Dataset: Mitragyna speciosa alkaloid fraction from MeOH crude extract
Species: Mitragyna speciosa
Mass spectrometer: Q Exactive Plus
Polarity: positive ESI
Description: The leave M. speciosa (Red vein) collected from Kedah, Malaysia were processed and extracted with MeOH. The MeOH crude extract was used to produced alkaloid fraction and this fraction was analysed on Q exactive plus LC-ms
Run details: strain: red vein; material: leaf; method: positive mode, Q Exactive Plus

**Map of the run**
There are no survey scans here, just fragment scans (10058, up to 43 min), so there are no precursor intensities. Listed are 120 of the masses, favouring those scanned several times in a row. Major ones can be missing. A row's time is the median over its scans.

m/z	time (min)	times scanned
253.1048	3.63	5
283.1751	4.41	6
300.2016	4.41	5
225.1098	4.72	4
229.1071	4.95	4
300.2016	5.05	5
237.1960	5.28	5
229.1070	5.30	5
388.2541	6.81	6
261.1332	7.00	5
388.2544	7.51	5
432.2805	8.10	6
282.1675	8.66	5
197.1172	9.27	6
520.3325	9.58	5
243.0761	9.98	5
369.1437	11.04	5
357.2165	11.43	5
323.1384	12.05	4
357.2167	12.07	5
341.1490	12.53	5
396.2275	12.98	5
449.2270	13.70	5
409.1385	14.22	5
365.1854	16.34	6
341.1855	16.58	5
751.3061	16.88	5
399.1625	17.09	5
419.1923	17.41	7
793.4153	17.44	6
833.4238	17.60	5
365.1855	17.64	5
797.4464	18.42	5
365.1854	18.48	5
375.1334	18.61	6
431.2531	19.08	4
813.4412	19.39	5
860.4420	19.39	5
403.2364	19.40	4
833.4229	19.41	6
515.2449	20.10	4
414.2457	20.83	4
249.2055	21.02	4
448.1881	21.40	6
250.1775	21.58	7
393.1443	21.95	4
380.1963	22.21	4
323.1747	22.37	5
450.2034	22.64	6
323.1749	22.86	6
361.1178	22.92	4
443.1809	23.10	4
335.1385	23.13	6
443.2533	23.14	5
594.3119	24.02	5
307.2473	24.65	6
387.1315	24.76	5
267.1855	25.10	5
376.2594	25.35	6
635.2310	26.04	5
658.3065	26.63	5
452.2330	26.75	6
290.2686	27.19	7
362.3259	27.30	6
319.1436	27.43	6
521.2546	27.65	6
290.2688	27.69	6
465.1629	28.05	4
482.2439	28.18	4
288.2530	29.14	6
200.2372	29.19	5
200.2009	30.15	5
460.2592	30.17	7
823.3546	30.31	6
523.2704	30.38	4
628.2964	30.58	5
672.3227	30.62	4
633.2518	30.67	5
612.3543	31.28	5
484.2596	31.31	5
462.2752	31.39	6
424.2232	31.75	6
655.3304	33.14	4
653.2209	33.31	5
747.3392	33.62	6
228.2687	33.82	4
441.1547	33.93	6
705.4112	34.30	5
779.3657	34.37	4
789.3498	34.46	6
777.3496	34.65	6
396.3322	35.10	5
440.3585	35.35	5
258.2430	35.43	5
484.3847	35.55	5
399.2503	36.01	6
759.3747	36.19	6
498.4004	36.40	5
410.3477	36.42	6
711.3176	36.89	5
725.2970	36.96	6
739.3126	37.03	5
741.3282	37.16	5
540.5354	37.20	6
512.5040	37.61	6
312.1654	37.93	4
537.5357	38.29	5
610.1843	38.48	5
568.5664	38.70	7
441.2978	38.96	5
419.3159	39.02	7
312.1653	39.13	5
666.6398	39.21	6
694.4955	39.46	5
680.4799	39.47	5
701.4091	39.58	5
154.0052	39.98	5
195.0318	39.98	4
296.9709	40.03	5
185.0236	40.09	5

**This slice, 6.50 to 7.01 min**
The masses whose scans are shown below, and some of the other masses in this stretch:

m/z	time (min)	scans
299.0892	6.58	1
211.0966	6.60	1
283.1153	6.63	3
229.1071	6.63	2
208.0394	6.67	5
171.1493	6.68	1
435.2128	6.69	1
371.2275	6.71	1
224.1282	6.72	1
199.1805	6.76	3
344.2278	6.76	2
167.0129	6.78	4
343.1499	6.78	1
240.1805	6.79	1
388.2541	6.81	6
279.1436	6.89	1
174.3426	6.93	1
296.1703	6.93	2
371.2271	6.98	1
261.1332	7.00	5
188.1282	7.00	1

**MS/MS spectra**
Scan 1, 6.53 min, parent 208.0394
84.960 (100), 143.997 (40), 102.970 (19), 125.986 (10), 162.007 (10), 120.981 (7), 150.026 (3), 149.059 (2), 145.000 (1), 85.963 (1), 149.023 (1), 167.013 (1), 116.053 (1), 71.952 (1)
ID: Likely calcium adduct ion: CaC7H10N3O2+.

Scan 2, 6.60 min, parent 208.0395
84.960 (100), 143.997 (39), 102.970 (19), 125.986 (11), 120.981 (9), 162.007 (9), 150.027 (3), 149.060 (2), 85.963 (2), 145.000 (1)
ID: Likely calcium adduct ion: CaC7H10N3O2+.

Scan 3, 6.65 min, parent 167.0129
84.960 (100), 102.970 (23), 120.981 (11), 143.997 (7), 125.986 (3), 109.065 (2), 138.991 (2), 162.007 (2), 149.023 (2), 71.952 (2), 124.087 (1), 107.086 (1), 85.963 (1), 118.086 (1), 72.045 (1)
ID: Likely inorganic or metal-containing ion.

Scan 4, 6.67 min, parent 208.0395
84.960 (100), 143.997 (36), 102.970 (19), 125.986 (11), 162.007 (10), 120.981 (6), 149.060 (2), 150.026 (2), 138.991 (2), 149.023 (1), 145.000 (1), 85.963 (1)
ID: Likely calcium adduct ion: CaC7H10N3O2+.

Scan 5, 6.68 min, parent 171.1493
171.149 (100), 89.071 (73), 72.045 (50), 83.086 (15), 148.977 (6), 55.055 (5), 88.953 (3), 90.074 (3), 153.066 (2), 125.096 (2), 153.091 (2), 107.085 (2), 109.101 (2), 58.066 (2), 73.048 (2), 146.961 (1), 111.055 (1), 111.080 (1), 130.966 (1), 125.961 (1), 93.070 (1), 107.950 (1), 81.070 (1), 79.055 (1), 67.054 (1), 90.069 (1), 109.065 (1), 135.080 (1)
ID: Tentatively 3-Cyclohexyl-1,1-dimethylurea, CN(C)C(=O)NC1CCCCC1 or a related isomer (C9H18N2O, [M+H]+).
Fragment ions:
- 171.149 C9H19N2O+ (precursor)
- 89.071 C3H9N2O+ (C6H10 lost)
- 83.086 C6H11+ (C3H8N2O lost)
- 72.045 C3H6NO+ (C6H13N lost)
- 55.055 C4H7+
Ranked candidates for C9H18N2O [M+H]+:
- 3-Cyclohexyl-1,1-dimethylurea, CN(C)C(=O)NC1CCCCC1 (40%)
- other (60%)

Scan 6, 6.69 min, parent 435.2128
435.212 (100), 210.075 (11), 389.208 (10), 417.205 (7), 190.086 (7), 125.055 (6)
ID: Best ion formula, uncertain: C23H27N6O3+.
Fragment ions:
- 435.212 C23H27N6O3+ (precursor)
- 417.205 C23H25N6O2+ (H2O lost)
- 389.208 C22H25N6O+ (CH2O2 lost)
- 210.075 C8H10N4O3+•
- 190.086 C11H12NO2+

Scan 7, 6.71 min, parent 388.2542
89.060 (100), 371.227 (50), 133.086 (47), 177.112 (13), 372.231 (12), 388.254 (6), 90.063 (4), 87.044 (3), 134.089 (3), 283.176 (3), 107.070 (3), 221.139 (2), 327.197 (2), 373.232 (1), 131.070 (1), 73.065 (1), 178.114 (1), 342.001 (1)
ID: Octaethylene glycol, OCCOCCOCCOCCOCCOCCOCCOCCO; C16H34O9, [M+NH4]+. No standard was run. Likely class: Organooxygen compounds.
Fragment ions:
- 388.254 C16H38NO9+ (precursor)
- 371.227 C16H35O9+ (NH3 lost)
- 177.112 C8H17O4+ from *CCOCCOCCOCCO
- 133.086 C6H13O3+ from *CCOCCOCCO
- 89.060 C4H9O2+ from *CCOCCO
Ranked candidates for C16H34O9 [M+NH4]+:
- Octaethylene glycol, OCCOCCOCCOCCOCCOCCOCCOCCO (91%)
- other (9%)

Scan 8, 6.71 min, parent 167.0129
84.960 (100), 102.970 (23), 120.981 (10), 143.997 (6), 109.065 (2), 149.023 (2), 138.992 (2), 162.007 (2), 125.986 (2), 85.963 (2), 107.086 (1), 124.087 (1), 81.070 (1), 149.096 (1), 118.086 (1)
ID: Likely inorganic or metal-containing ion.

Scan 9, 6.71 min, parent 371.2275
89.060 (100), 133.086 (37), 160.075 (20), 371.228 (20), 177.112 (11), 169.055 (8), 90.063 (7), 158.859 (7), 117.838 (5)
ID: Likely Octaethylene glycol, OCCOCCOCCOCCOCCOCCOCCOCCO (C16H34O9, [M+H]+). Likely class: Organooxygen compounds.
Fragment ions:
- 371.228 C16H35O9+ (precursor)
- 177.112 C8H17O4+ from *CCOCCOCCOCCO
- 133.086 C6H13O3+ from *CCOCCOCCO
- 89.060 C4H9O2+ from *CCOCCO
Ranked candidates for C16H34O9 [M+H]+:
- Octaethylene glycol, OCCOCCOCCOCCOCCOCCOCCOCCO (89%)
- other (11%)

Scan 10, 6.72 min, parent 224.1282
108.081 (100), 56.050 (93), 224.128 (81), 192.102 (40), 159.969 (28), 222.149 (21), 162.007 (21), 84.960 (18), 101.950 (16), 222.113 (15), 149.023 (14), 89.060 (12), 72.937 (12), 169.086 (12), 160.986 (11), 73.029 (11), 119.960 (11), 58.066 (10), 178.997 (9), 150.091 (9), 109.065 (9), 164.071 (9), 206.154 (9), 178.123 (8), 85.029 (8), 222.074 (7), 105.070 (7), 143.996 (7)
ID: The ion is C12H18NO3+.
Fragment ions:
- 224.128 C12H18NO3+ (precursor)
- 192.102 C11H14NO2+ (CH4O lost)
- 178.123 C11H16NO+ (CH2O2 lost)
- 169.086 C9H13O3+ (C3H5N lost)
- 164.071 C9H10NO2+ (C3H8O lost)
- 150.091 C9H12NO+ (C3H6O2 lost)
- 109.065 C7H9O+
- 108.081 C7H10N+
- 105.070 C8H9+
- 85.029 C4H5O2+
- 73.029 C3H5O2+
- 58.066 C3H8N+
- 56.050 C3H6N+

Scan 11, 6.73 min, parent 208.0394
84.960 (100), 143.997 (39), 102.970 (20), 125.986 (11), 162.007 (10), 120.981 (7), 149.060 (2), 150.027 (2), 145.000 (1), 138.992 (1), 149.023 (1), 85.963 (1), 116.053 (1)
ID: Likely calcium adduct ion: CaC7H10N3O2+.

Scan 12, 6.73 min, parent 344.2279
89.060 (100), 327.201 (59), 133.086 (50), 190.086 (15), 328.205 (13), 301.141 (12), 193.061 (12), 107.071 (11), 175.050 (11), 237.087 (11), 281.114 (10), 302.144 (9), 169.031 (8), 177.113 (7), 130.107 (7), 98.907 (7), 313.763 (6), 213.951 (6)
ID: heptaethylene glycol, OCCOCCOCCOCCOCCOCCOCCO; C14H30O8, [M+NH4]+. No standard was run. A better scan would help confirm this.
Fragment ions:
- 327.201 C14H31O8+ (NH3 lost)
- 177.113 C8H17O4+ from *CCOCCOCCOCCO
- 133.086 C6H13O3+ from *CCOCCOCCO
- 107.071 C4H11O3+ from *OCCOCCO
- 89.060 C4H9O2+ from *CCOCCO
Ranked candidates for C14H30O8 [M+NH4]+:
- heptaethylene glycol, OCCOCCOCCOCCOCCOCCOCCO (93%)
- other (7%)

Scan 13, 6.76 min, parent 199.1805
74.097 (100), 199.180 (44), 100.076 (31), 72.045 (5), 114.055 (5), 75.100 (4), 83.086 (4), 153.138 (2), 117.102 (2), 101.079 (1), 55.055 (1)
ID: C11H23N2O+; most likely C11H22N2O as [M+H]+. No structure assigned.
Fragment ions:
- 199.180 C11H23N2O+ (precursor)
- 100.076 C5H10NO+ (C6H13N lost)
- 83.086 C6H11+
- 74.097 C4H12N+
- 72.045 C3H6NO+
Ranked candidates for C11H22N2O [M+H]+:
- 3-cyclohexyl-1,1-diethylurea, CCN(CC)C(=O)NC1CCCCC1 (20%)
- other (80%)

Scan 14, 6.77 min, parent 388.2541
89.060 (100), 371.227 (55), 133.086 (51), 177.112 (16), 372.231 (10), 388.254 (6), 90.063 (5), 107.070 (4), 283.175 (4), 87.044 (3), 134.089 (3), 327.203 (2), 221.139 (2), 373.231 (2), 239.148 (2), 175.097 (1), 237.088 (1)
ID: Octaethylene glycol, OCCOCCOCCOCCOCCOCCOCCOCCO; C16H34O9, [M+NH4]+. No standard was run.
Fragment ions:
- 388.254 C16H38NO9+ (precursor)
- 371.227 C16H35O9+ (NH3 lost)
- 177.112 C8H17O4+ from *CCOCCOCCOCCO
- 133.086 C6H13O3+ from *CCOCCOCCO
- 107.070 C4H11O3+ from *OCCOCCO
- 89.060 C4H9O2+ from *CCOCCO
Ranked candidates for C16H34O9 [M+NH4]+:
- Octaethylene glycol, OCCOCCOCCOCCOCCOCCOCCOCCO (91%)
- other (9%)

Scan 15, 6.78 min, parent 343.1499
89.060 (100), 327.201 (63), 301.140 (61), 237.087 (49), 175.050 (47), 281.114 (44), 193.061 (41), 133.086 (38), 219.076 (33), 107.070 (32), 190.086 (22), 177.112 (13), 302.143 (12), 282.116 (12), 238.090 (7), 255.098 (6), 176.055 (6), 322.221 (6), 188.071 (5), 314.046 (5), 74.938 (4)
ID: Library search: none. No formula scored well. Precursor loses C2H2O to 301.140. Small ions: 107.070 C4H11O3+, 89.060 C4H9O2+.

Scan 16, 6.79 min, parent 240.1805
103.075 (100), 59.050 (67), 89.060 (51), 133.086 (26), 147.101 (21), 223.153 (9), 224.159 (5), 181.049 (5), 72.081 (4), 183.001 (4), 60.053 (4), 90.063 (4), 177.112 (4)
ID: Tetraglyme, COCCOCCOCCOCCOC; C10H22O5, [M+NH4]+. No standard was run. Likely class: Organooxygen compounds.
Fragment ions:
- 223.153 C10H23O5+ (NH3 lost)
- 147.101 C7H15O3+ from *CCOCCOCCOC
- 103.075 C5H11O2+ from *CCOCCOC
- 89.060 C4H9O2+ from *COCCOC
- 59.050 C3H7O+
Ranked candidates for C10H22O5 [M+NH4]+:
- Tetraglyme, COCCOCCOCCOCCOC (96%)
- other (4%)

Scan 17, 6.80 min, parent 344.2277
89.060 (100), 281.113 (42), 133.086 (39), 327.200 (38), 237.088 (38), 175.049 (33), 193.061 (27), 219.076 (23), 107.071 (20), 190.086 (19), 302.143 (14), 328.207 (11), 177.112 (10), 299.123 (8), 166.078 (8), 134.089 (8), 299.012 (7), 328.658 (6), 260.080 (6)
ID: heptaethylene glycol, OCCOCCOCCOCCOCCOCCOCCO; C14H30O8, [M+NH4]+. No standard was run.
Fragment ions:
- 327.200 C14H31O8+ (NH3 lost)
- 177.112 C8H17O4+ from *CCOCCOCCOCCO
- 133.086 C6H13O3+ from *CCOCCOCCO
- 107.071 C4H11O3+ from *OCCOCCO
- 89.060 C4H9O2+ from *CCOCCO
Ranked candidates for C14H30O8 [M+NH4]+:
- heptaethylene glycol, OCCOCCOCCOCCOCCOCCOCCO (100%)
- other (0%)

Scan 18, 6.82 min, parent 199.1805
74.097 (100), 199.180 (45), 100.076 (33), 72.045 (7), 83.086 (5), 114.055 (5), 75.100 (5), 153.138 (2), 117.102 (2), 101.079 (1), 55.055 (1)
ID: C11H23N2O+; most likely C11H22N2O as [M+H]+. No structure assigned.
Fragment ions:
- 199.180 C11H23N2O+ (precursor)
- 100.076 C5H10NO+ (C6H13N lost)
- 83.086 C6H11+
- 74.097 C4H12N+
- 72.045 C3H6NO+
Ranked candidates for C11H22N2O [M+H]+:
- 3-cyclohexyl-1,1-diethylurea, CCN(CC)C(=O)NC1CCCCC1 (20%)
- other (80%)

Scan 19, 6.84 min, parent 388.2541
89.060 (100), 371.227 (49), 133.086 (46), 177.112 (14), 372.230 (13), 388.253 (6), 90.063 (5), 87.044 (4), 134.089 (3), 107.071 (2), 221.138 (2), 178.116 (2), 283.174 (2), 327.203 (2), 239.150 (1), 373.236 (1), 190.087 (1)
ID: Octaethylene glycol, OCCOCCOCCOCCOCCOCCOCCOCCO; C16H34O9, [M+NH4]+. No standard was run. Likely class: Organooxygen compounds.
Fragment ions:
- 388.253 C16H38NO9+ (precursor)
- 371.227 C16H35O9+ (NH3 lost)
- 177.112 C8H17O4+ from *CCOCCOCCOCCO
- 133.086 C6H13O3+ from *CCOCCOCCO
- 89.060 C4H9O2+ from *CCOCCO
Ranked candidates for C16H34O9 [M+NH4]+:
- Octaethylene glycol, OCCOCCOCCOCCOCCOCCOCCOCCO (91%)
- other (9%)

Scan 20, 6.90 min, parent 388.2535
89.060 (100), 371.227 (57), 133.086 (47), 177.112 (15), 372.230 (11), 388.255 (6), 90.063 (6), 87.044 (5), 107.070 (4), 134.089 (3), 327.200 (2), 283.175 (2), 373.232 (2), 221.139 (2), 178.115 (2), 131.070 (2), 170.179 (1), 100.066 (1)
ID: Octaethylene glycol, OCCOCCOCCOCCOCCOCCOCCOCCO; C16H34O9, [M+NH4]+. No standard was run.
Fragment ions:
- 388.255 C16H38NO9+ (precursor)
- 371.227 C16H35O9+ (NH3 lost)
- 177.112 C8H17O4+ from *CCOCCOCCOCCO
- 133.086 C6H13O3+ from *CCOCCOCCO
- 89.060 C4H9O2+ from *CCOCCO
- 87.044 C4H7O2+
Ranked candidates for C16H34O9 [M+NH4]+:
- Octaethylene glycol, OCCOCCOCCOCCOCCOCCOCCOCCO (91%)
- other (9%)

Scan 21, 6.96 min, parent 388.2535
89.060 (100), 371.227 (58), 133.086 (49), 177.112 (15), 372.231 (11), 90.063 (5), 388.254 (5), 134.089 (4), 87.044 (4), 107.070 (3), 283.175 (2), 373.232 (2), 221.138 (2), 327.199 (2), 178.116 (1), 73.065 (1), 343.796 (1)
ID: Octaethylene glycol, OCCOCCOCCOCCOCCOCCOCCOCCO; C16H34O9, [M+NH4]+. No standard was run.
Fragment ions:
- 388.254 C16H38NO9+ (precursor)
- 371.227 C16H35O9+ (NH3 lost)
- 177.112 C8H17O4+ from *CCOCCOCCOCCO
- 133.086 C6H13O3+ from *CCOCCOCCO
- 89.060 C4H9O2+ from *CCOCCO
- 87.044 C4H7O2+
Ranked candidates for C16H34O9 [M+NH4]+:
- Octaethylene glycol, OCCOCCOCCOCCOCCOCCOCCOCCO (91%)
- other (9%)

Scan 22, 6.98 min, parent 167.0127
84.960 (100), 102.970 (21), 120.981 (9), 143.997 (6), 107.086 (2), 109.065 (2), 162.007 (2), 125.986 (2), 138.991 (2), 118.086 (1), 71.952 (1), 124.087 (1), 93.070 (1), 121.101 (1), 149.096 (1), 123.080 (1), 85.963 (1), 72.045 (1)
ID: Likely inorganic or metal-containing ion.

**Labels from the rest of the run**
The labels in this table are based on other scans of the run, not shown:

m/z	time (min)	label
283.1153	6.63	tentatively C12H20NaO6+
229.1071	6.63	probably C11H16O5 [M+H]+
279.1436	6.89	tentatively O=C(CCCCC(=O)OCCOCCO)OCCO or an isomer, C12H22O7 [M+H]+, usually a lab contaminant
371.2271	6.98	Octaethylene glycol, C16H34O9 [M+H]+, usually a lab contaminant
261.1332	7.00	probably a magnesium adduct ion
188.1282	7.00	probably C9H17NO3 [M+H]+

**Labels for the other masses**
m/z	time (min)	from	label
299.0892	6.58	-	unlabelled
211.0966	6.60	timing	probably [M+H-H2O]+ of the molecule that gives 229.1071 (C11H16O5)
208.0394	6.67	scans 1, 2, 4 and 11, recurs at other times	probably a calcium adduct ion (perhaps background, or a peak's tail)
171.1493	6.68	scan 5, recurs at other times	tentatively 3-Cyclohexyl-1,1-dimethylurea or an isomer, C9H18N2O [M+H]+ (perhaps background, or a peak's tail)
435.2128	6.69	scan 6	tentatively C23H27N6O3+
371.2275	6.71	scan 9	likely Octaethylene glycol, C16H34O9 [M+H]+, usually a lab contaminant
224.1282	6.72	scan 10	C12H18NO3+
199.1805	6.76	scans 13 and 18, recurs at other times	probably C11H22N2O [M+H]+ (perhaps background, or a peak's tail)
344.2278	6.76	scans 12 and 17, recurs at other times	likely heptaethylene glycol, C14H30O8 [M+NH4]+, usually a lab contaminant (perhaps background, or a peak's tail)
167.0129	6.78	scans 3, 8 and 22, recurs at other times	probably an inorganic or metal-containing ion (perhaps background, or a peak's tail)
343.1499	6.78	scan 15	unlabelled
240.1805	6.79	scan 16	Tetraglyme, C10H22O5 [M+NH4]+, usually a lab contaminant
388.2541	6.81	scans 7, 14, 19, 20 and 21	Octaethylene glycol, C16H34O9 [M+NH4]+, usually a lab contaminant
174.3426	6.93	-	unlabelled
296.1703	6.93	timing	probably [M+NH4]+ of the molecule that gives 279.1436 (tentatively O=C(CCCCC(=O)OCCOCCO)OCCO or an isomer), usually a lab contaminant

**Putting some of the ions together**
- At 6.63 min, 2 masses probably come from one molecule, C11H16O5: 229.1071 [M+H]+ and 211.0966 [M+H-H2O]+.
- At 6.89 min, 2 masses probably come from one molecule, tentatively O=C(CCCCC(=O)OCCOCCO)OCCO or an isomer (C12H22O7), usually a lab contaminant: 279.1436 [M+H]+ and 296.1703 [M+NH4]+.